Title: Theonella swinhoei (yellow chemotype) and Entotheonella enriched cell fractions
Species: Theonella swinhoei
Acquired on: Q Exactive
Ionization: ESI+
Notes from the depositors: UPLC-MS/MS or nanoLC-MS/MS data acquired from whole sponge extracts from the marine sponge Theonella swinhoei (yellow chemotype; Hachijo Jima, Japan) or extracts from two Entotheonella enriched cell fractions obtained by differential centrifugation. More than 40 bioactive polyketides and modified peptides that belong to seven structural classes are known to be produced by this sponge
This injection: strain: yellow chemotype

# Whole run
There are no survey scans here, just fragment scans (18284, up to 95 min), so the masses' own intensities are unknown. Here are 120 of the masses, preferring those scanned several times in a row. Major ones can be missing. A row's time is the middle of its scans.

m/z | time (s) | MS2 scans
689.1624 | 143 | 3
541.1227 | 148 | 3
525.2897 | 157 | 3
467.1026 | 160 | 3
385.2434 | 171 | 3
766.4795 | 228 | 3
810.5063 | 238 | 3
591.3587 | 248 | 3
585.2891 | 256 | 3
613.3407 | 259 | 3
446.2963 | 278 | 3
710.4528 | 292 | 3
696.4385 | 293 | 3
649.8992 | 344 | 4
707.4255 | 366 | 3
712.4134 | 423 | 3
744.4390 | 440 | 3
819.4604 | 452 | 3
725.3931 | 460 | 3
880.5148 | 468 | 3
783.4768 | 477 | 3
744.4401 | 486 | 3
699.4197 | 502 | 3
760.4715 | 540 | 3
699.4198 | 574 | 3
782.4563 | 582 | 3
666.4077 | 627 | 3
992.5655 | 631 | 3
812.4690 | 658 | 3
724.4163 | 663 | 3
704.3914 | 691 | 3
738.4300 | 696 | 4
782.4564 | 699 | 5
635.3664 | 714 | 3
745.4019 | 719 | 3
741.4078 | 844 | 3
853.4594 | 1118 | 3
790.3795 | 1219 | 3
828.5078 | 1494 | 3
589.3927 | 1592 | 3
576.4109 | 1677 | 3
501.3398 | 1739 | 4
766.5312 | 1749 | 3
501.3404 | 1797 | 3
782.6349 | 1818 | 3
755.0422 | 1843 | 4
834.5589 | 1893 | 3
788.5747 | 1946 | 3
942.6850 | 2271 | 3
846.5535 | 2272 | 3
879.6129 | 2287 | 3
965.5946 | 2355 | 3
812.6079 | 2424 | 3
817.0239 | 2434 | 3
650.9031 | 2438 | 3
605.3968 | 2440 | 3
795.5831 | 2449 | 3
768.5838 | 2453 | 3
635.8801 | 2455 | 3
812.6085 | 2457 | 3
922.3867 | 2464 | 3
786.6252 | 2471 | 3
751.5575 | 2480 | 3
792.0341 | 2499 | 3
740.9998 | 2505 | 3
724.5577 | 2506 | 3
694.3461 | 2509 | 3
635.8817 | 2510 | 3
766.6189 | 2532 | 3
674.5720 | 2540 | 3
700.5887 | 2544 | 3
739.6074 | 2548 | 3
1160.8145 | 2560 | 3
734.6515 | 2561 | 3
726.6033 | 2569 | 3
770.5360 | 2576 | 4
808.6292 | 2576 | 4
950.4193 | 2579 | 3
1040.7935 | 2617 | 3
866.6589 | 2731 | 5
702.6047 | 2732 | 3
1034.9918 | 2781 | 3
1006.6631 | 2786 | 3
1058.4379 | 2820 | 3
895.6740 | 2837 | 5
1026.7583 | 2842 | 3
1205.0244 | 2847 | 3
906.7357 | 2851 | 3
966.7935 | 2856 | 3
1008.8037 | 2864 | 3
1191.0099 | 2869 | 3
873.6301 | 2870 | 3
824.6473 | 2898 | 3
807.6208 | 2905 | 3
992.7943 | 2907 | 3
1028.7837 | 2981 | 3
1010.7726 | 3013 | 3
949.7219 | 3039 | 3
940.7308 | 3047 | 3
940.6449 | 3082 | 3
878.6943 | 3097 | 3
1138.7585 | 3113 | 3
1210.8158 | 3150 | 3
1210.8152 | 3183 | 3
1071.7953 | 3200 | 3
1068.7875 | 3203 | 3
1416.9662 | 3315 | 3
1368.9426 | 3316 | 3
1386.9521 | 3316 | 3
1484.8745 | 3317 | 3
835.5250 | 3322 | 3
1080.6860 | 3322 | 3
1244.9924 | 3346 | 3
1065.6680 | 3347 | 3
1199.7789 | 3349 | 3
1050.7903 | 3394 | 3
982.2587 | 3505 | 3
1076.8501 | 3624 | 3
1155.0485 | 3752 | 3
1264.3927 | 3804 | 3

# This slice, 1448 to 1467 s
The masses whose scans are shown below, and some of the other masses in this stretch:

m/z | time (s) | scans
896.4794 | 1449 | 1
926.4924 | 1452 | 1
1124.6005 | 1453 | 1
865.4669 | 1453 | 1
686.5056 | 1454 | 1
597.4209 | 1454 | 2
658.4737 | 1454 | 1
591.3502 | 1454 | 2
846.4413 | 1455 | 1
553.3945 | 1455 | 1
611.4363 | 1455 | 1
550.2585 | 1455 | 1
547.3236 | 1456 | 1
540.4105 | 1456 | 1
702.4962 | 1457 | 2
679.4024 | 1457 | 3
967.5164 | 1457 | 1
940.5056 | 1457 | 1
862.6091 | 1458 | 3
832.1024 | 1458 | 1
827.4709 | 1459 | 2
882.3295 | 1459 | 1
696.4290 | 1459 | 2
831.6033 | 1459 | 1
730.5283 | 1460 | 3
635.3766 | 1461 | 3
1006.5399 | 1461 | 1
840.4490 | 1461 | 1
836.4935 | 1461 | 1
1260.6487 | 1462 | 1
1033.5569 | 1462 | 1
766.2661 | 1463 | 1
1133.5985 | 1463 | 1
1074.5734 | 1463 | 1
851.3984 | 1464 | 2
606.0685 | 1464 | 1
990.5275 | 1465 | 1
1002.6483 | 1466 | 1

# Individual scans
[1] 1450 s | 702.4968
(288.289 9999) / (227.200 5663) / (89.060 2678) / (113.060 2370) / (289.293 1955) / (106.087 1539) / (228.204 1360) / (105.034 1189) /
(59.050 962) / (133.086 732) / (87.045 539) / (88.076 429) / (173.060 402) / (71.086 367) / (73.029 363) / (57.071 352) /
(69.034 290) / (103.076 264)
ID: Ion formula C34H72NO13+; adduct and structure open. (p = 0.95).
Assigned peaks: m/z 59.050 C3H7O+ | m/z 87.045 C4H7O2+ | m/z 89.060 C4H9O2+ | m/z 105.034 C7H5O+ | m/z 113.060 C6H9O2+ | m/z 227.200 C14H27O2+ | m/z 288.289 C17H38NO2+

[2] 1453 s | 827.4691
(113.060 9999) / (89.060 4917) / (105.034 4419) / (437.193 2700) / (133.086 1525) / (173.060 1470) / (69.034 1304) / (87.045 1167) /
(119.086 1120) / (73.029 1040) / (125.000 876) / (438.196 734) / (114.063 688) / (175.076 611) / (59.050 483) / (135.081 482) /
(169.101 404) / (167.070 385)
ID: Low-mass fragments fit 89.060 C4H9O2+, 87.045 C4H7O2+, 73.029 C3H5O2+. Often a marker: 89.060 (polyethylene glycol unit); isomers are possible.

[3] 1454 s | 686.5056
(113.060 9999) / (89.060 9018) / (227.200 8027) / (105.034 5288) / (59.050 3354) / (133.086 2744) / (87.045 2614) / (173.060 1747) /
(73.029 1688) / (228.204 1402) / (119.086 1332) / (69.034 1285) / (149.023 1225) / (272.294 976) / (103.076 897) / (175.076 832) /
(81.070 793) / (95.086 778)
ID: Tentative composition C34H72NO12+. The call may need more than this one scan. (p = 0.68).
Ranked candidates for C34H68O12 [M+NH4]+: 27% CCCCCCCCCCCCOCCOCCOCCOCCOCCOCCOCCOCCOCCOCCOC(C)=O | 73% something else
Assigned peaks: m/z 59.050 C3H7O+ | m/z 69.034 C4H5O+ | m/z 73.029 C3H5O2+ | m/z 81.070 C6H9+ | m/z 87.045 C4H7O2+ | m/z 89.060 C4H9O2+ | m/z 95.086 C7H11+ | m/z 103.076 C5H11O2+ | m/z 105.034 C7H5O+ | m/z 113.060 C6H9O2+ | m/z 119.086 C9H11+ | m/z 175.076 C11H11O2+ | m/z 227.200 C14H27O2+ | m/z 272.294 C17H38NO+

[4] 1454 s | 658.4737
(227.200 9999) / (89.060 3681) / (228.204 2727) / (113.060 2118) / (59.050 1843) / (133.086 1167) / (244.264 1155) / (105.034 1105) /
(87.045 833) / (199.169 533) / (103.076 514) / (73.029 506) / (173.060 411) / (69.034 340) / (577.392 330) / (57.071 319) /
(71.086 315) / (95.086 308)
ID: Tentative composition C32H68NO12+. (p = 0.68).
Ranked candidates for C32H64O12 [M+NH4]+: 28% CCCCCCCCCCCC(=O)OCCOCCOCCOCCOCCOCCOCCOCCOCCOCCO | 72% something else
Assigned peaks: m/z 59.050 C3H7O+ | m/z 73.029 C3H5O2+ | m/z 87.045 C4H7O2+ | m/z 89.060 C4H9O2+ | m/z 103.076 C5H11O2+ | m/z 105.034 C7H5O+ | m/z 113.060 C6H9O2+ | m/z 199.169 C12H23O2+ | m/z 227.200 C14H27O2+ | m/z 244.264 C15H34NO+

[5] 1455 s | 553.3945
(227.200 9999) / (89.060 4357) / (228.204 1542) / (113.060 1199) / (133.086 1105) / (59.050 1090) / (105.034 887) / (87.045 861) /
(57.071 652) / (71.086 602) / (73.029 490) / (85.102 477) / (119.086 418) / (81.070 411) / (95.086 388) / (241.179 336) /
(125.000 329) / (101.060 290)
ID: Tentative composition C28H57O10+. (p = 0.80).
Assigned peaks: m/z 57.071 C4H9+ | m/z 59.050 C3H7O+ | m/z 71.086 C5H11+ | m/z 73.029 C3H5O2+ | m/z 81.070 C6H9+ | m/z 85.102 C6H13+ | m/z 87.045 C4H7O2+ | m/z 89.060 C4H9O2+ | m/z 105.034 C7H5O+ | m/z 113.060 C6H9O2+ | m/z 119.086 C9H11+ | m/z 227.200 C14H27O2+

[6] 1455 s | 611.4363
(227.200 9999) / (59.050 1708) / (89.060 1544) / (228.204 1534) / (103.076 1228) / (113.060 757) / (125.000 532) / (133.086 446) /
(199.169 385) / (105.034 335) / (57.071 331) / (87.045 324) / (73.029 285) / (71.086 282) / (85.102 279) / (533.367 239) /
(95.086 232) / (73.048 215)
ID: Tentatively CCCCCCCCCCCC(=O)OCCOCCOCCOCCOCCOCCOCCOCCOCCOC or a related isomer (C31H62O11, [M+H]+). (p = 0.70).
Assigned peaks: m/z 59.050 C3H7O+ | m/z 89.060 C4H9O2+ | m/z 103.076 C5H11O2+ | m/z 113.060 C6H9O2+ | m/z 227.200 C14H27O2+

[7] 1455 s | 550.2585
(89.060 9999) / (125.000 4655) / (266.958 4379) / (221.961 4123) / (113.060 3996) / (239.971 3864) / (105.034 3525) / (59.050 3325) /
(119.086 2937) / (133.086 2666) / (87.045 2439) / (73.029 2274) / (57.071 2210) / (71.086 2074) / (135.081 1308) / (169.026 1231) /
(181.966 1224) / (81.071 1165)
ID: Low-mass fragments fit 89.060 C4H9O2+, 87.045 C4H7O2+, 81.071 C6H9+, 73.029 C3H5O2+, 71.086 C5H11+, 59.050 C3H7O+, 57.071 C4H9+. Often a marker: 89.060 (polyethylene glycol unit); isomers are possible.

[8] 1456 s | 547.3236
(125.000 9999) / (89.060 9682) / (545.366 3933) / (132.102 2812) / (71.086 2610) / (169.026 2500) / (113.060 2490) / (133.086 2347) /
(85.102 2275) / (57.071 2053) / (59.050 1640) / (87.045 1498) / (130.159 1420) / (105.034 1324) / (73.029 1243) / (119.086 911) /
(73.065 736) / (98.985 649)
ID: Ion C26H52KO9+, likely [M+K]+ of C26H52O9; structure open. This ion alone may not settle the call. (p = 0.77).
Assigned peaks: m/z 57.071 C4H9+ | m/z 59.050 C3H7O+ | m/z 71.086 C5H11+ | m/z 73.029 C3H5O2+ | m/z 73.065 C4H9O+ | m/z 85.102 C6H13+ | m/z 87.045 C4H7O2+ | m/z 89.060 C4H9O2+ | m/z 98.985 C2H4KO2+ | m/z 105.034 C7H5O+ | m/z 113.060 C6H9O2+ | m/z 119.086 C9H11+ | m/z 125.000 C4H6KO2+ | m/z 169.026 C6H10KO3+

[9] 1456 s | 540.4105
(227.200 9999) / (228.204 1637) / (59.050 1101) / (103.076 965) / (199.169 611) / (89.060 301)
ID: Ion C27H58NO9+, likely [M+NH4]+ of C27H54O9; structure open. (p = 0.93).
Ranked candidates for C27H54O9 [M+NH4]+: 54% CCCCCCCCCCCC(=O)OCCOCCOCCOCCOCCOCCOCCOC | 46% something else
Assigned peaks: m/z 59.050 C3H7O+ | m/z 103.076 C5H11O2+ | m/z 199.169 C12H23O2+ | m/z 227.200 C14H27O2+

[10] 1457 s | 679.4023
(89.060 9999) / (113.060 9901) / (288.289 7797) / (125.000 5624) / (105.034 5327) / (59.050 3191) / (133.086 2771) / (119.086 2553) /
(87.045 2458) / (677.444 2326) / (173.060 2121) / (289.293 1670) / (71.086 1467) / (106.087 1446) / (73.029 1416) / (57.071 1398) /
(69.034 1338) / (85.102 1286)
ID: Low-mass fragments fit 106.087 C4H12NO2+, 89.060 C4H9O2+, 87.045 C4H7O2+, 85.102 C6H13+, 73.029 C3H5O2+, 71.086 C5H11+, 59.050 C3H7O+, 57.071 C4H9+. Often a marker: 89.060 (polyethylene glycol unit); isomers are possible.

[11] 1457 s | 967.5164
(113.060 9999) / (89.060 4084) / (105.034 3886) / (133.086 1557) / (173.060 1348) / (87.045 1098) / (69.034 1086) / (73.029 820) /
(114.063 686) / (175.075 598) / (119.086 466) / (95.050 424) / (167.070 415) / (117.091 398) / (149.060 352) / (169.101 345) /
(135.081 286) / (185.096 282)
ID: Low-mass fragments fit 89.060 C4H9O2+, 87.045 C4H7O2+, 73.029 C3H5O2+. Often a marker: 89.060 (polyethylene glycol unit); isomers are possible.

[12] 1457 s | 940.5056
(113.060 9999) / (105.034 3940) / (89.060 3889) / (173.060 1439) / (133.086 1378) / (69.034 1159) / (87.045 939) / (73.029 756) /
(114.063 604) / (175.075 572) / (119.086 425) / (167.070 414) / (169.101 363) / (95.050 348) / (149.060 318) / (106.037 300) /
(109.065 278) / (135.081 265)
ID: Low-mass fragments fit 89.060 C4H9O2+, 87.045 C4H7O2+, 73.029 C3H5O2+. Often a marker: 89.060 (polyethylene glycol unit); isomers are possible.

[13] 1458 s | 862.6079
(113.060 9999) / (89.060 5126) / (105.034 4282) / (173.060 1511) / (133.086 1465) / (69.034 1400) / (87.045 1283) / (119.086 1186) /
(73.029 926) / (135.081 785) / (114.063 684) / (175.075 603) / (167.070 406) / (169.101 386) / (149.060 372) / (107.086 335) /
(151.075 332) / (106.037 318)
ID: Low-mass fragments fit 89.060 C4H9O2+, 87.045 C4H7O2+, 73.029 C3H5O2+. Often a marker: 89.060 (polyethylene glycol unit); isomers are possible.

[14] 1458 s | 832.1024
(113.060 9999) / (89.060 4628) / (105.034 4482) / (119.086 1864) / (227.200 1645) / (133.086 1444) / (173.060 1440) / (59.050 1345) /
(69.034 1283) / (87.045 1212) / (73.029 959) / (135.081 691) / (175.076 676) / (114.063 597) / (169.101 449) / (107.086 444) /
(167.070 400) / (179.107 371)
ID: Low-mass fragments fit 89.060 C4H9O2+, 87.045 C4H7O2+, 73.029 C3H5O2+, 59.050 C3H7O+. Often a marker: 89.060 (polyethylene glycol unit); isomers are possible.

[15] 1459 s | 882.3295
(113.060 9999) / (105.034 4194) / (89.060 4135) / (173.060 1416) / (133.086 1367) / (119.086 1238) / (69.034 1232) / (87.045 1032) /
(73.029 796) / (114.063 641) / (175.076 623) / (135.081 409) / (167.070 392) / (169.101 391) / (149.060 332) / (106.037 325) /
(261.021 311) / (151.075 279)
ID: Low-mass fragments fit 89.060 C4H9O2+, 87.045 C4H7O2+, 73.029 C3H5O2+. Often a marker: 89.060 (polyethylene glycol unit); isomers are possible.

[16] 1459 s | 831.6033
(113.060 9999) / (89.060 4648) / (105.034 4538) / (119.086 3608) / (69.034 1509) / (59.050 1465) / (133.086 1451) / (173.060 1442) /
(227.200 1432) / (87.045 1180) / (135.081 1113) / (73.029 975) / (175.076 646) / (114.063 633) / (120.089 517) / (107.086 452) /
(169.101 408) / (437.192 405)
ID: Low-mass fragments fit 89.060 C4H9O2+, 87.045 C4H7O2+, 73.029 C3H5O2+, 59.050 C3H7O+. Often a marker: 89.060 (polyethylene glycol unit); isomers are possible.

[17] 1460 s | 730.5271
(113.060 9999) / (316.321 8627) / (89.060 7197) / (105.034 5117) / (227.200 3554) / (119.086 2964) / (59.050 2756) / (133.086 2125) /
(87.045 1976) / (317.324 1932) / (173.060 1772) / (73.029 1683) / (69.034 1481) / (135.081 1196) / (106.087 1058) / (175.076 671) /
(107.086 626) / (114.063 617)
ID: Tentative composition C36H76NO13+. (p = 0.51).
Assigned peaks: m/z 59.050 C3H7O+ | m/z 69.034 C4H5O+ | m/z 73.029 C3H5O2+ | m/z 87.045 C4H7O2+ | m/z 89.060 C4H9O2+ | m/z 105.034 C7H5O+ | m/z 107.086 C8H11+ | m/z 113.060 C6H9O2+ | m/z 119.086 C9H11+ | m/z 135.081 C9H11O+ | m/z 175.076 C11H11O2+ | m/z 227.200 C14H27O2+ | m/z 316.321 C19H42NO2+

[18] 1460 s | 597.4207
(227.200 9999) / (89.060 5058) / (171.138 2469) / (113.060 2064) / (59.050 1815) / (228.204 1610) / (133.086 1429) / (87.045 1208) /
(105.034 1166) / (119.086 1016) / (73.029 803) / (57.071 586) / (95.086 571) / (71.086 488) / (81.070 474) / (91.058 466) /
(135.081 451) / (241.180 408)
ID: Tentative composition C30H61O11+. (p = 0.68).
Ranked candidates for C30H60O11 [M+H]+: 28% CCCCCCCCCCCC(=O)OCCOCCOCCOCCOCCOCCOCCOCCOCCO | 72% something else
Assigned peaks: m/z 57.071 C4H9+ | m/z 59.050 C3H7O+ | m/z 71.086 C5H11+ | m/z 73.029 C3H5O2+ | m/z 81.070 C6H9+ | m/z 87.045 C4H7O2+ | m/z 89.060 C4H9O2+ | m/z 95.086 C7H11+ | m/z 105.034 C7H5O+ | m/z 113.060 C6H9O2+ | m/z 119.086 C9H11+ | m/z 135.081 C9H11O+ | m/z 171.138 C10H19O2+ | m/z 227.200 C14H27O2+ | m/z 241.180 C14H25O3+

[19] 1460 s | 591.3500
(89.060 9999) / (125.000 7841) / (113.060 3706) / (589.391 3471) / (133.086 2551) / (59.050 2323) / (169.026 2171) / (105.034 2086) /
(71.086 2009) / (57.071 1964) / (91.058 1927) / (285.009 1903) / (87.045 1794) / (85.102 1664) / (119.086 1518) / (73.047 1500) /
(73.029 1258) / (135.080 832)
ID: Tentative composition C26H56O12P+. (p = 0.69).
Ranked candidates for C26H55O12P [M+H]+: 17% CCCCCCCCCCOCCOCCOCCOCCOCCOCCOCCOCCOP(=O)(O)O (in silico) | 83% something else
Assigned peaks: m/z 57.071 C4H9+ | m/z 59.050 C3H7O+ | m/z 71.086 C5H11+ | m/z 73.029 C3H5O2+ | m/z 85.102 C6H13+ | m/z 87.045 C4H7O2+ | m/z 89.060 C4H9O2+ | m/z 105.034 C7H5O+ | m/z 113.060 C6H9O2+ | m/z 119.086 C9H11+ | m/z 125.000 C2H6O4P+ | m/z 135.080 C9H11O+ | m/z 169.026 C4H10O5P+

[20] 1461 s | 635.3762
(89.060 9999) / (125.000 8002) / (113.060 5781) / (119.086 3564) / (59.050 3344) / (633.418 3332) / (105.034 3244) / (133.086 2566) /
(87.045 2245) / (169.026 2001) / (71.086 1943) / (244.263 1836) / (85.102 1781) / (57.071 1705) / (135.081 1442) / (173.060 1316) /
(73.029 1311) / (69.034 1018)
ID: Tentative composition C35H51N6O3S+. The call may need more than this one scan. (p = 0.63).
Ranked candidates for C35H50N6O3S [M+H]+: 40% CC(C)c1nc(CN(C)C(=O)NC(CCN2CCOCC2)C(=O)NC(CCC(N)Cc2ccccc2)Cc2ccccc2)cs1 | 60% something else
Assigned peaks: m/z 57.071 C4H9+ | m/z 59.050 C3H7O+ | m/z 69.034 C4H5O+ | m/z 71.086 C5H11+ | m/z 73.029 C3H5O2+ | m/z 85.102 C6H13+ | m/z 87.045 C4H7O2+ | m/z 105.034 C7H5O+ | m/z 113.060 C6H9O2+ | m/z 119.086 C9H11+ | m/z 125.000 C4HN2O3+ | m/z 135.081 C9H11O+ | m/z 244.263 C15H34NO+

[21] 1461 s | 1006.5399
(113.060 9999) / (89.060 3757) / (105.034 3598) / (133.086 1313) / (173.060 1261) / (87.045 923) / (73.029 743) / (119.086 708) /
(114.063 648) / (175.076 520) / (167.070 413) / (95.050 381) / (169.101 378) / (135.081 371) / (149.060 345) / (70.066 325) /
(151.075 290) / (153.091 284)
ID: Low-mass fragments fit 89.060 C4H9O2+, 87.045 C4H7O2+, 73.029 C3H5O2+. Often a marker: 89.060 (polyethylene glycol unit); isomers are possible.

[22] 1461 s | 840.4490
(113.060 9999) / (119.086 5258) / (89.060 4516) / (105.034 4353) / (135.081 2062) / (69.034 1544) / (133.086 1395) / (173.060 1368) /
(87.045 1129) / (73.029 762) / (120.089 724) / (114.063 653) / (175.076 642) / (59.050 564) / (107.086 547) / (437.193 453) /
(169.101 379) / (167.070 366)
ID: Low-mass fragments fit 89.060 C4H9O2+, 87.045 C4H7O2+, 73.029 C3H5O2+, 59.050 C3H7O+. Often a marker: 89.060 (polyethylene glycol unit); isomers are possible.

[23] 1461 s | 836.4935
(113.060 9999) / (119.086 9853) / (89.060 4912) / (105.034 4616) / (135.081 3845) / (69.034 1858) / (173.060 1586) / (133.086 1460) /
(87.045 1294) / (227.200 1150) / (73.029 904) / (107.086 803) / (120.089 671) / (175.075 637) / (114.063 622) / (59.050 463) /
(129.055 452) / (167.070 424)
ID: Low-mass fragments fit 89.060 C4H9O2+, 87.045 C4H7O2+, 73.029 C3H5O2+. Often a marker: 89.060 (polyethylene glycol unit); isomers are possible.

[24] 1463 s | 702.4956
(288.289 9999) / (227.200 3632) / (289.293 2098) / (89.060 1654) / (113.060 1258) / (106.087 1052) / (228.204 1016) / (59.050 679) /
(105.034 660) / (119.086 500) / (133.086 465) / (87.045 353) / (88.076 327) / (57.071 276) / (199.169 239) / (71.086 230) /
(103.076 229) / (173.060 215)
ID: Low-mass fragments fit 106.087 C4H12NO2+, 89.060 C4H9O2+, 59.050 C3H7O+. Often a marker: 89.060 (polyethylene glycol unit); isomers are possible. Ranked ion formulas (unconfirmed): C41H68NO8+ 0.11.

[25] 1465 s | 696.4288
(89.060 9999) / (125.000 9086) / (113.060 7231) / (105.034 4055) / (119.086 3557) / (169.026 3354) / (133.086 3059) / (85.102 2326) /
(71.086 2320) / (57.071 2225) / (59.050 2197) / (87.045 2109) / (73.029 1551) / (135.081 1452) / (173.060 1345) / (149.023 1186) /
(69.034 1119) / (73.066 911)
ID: Low-mass fragments fit 89.060 C4H9O2+, 87.045 C4H7O2+, 85.102 C6H13+, 73.029 C3H5O2+, 71.086 C5H11+, 59.050 C3H7O+, 57.071 C4H9+. Often a marker: 89.060 (polyethylene glycol unit); isomers are possible.

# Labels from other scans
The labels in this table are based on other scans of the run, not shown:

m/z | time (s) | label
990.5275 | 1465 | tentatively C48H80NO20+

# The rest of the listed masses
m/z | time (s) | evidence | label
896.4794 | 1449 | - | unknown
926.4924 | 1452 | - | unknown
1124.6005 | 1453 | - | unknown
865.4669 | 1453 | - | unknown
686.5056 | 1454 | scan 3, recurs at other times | tentatively C34H72NO12+ (perhaps background, or a peak's tail)
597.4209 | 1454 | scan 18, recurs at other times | tentatively C30H61O11+ (perhaps background, or a peak's tail)
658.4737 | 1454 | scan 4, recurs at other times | tentatively C32H68NO12+ (perhaps background, or a peak's tail)
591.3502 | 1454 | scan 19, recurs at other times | tentatively C26H56O12P+ (perhaps background, or a peak's tail)
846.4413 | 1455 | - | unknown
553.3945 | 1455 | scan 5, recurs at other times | tentatively C28H57O10+ (perhaps background, or a peak's tail)
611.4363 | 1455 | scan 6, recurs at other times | tentatively CCCCCCCCCCCC(=O)OCCOCCOCCOCCOCCOCCOCCOCCOCCOC or an isomer, C31H62O11 [M+H]+, usually a lab contaminant (perhaps background, or a peak's tail)
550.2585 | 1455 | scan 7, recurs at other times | unknown (perhaps background, or a peak's tail)
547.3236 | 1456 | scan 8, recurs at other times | probably C26H52O9 [M+K]+ (perhaps background, or a peak's tail)
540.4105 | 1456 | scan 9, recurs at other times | probably C27H54O9 [M+NH4]+ (perhaps background, or a peak's tail)
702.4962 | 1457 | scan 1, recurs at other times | C34H72NO13+ (perhaps background, or a peak's tail)
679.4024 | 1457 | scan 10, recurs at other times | unknown (perhaps background, or a peak's tail)
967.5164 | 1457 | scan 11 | unknown
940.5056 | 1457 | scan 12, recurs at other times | unknown (perhaps background, or a peak's tail)
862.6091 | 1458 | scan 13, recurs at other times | unknown (perhaps background, or a peak's tail)
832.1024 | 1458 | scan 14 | unknown
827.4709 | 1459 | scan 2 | unknown
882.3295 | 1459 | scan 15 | unknown
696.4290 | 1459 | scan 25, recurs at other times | unknown (perhaps background, or a peak's tail)
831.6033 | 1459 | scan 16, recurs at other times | unknown (perhaps background, or a peak's tail)
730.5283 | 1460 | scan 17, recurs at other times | tentatively C36H76NO13+ (perhaps background, or a peak's tail)
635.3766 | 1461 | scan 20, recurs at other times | tentatively C35H51N6O3S+ (perhaps background, or a peak's tail)
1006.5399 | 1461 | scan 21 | unknown
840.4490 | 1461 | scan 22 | unknown
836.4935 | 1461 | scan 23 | unknown
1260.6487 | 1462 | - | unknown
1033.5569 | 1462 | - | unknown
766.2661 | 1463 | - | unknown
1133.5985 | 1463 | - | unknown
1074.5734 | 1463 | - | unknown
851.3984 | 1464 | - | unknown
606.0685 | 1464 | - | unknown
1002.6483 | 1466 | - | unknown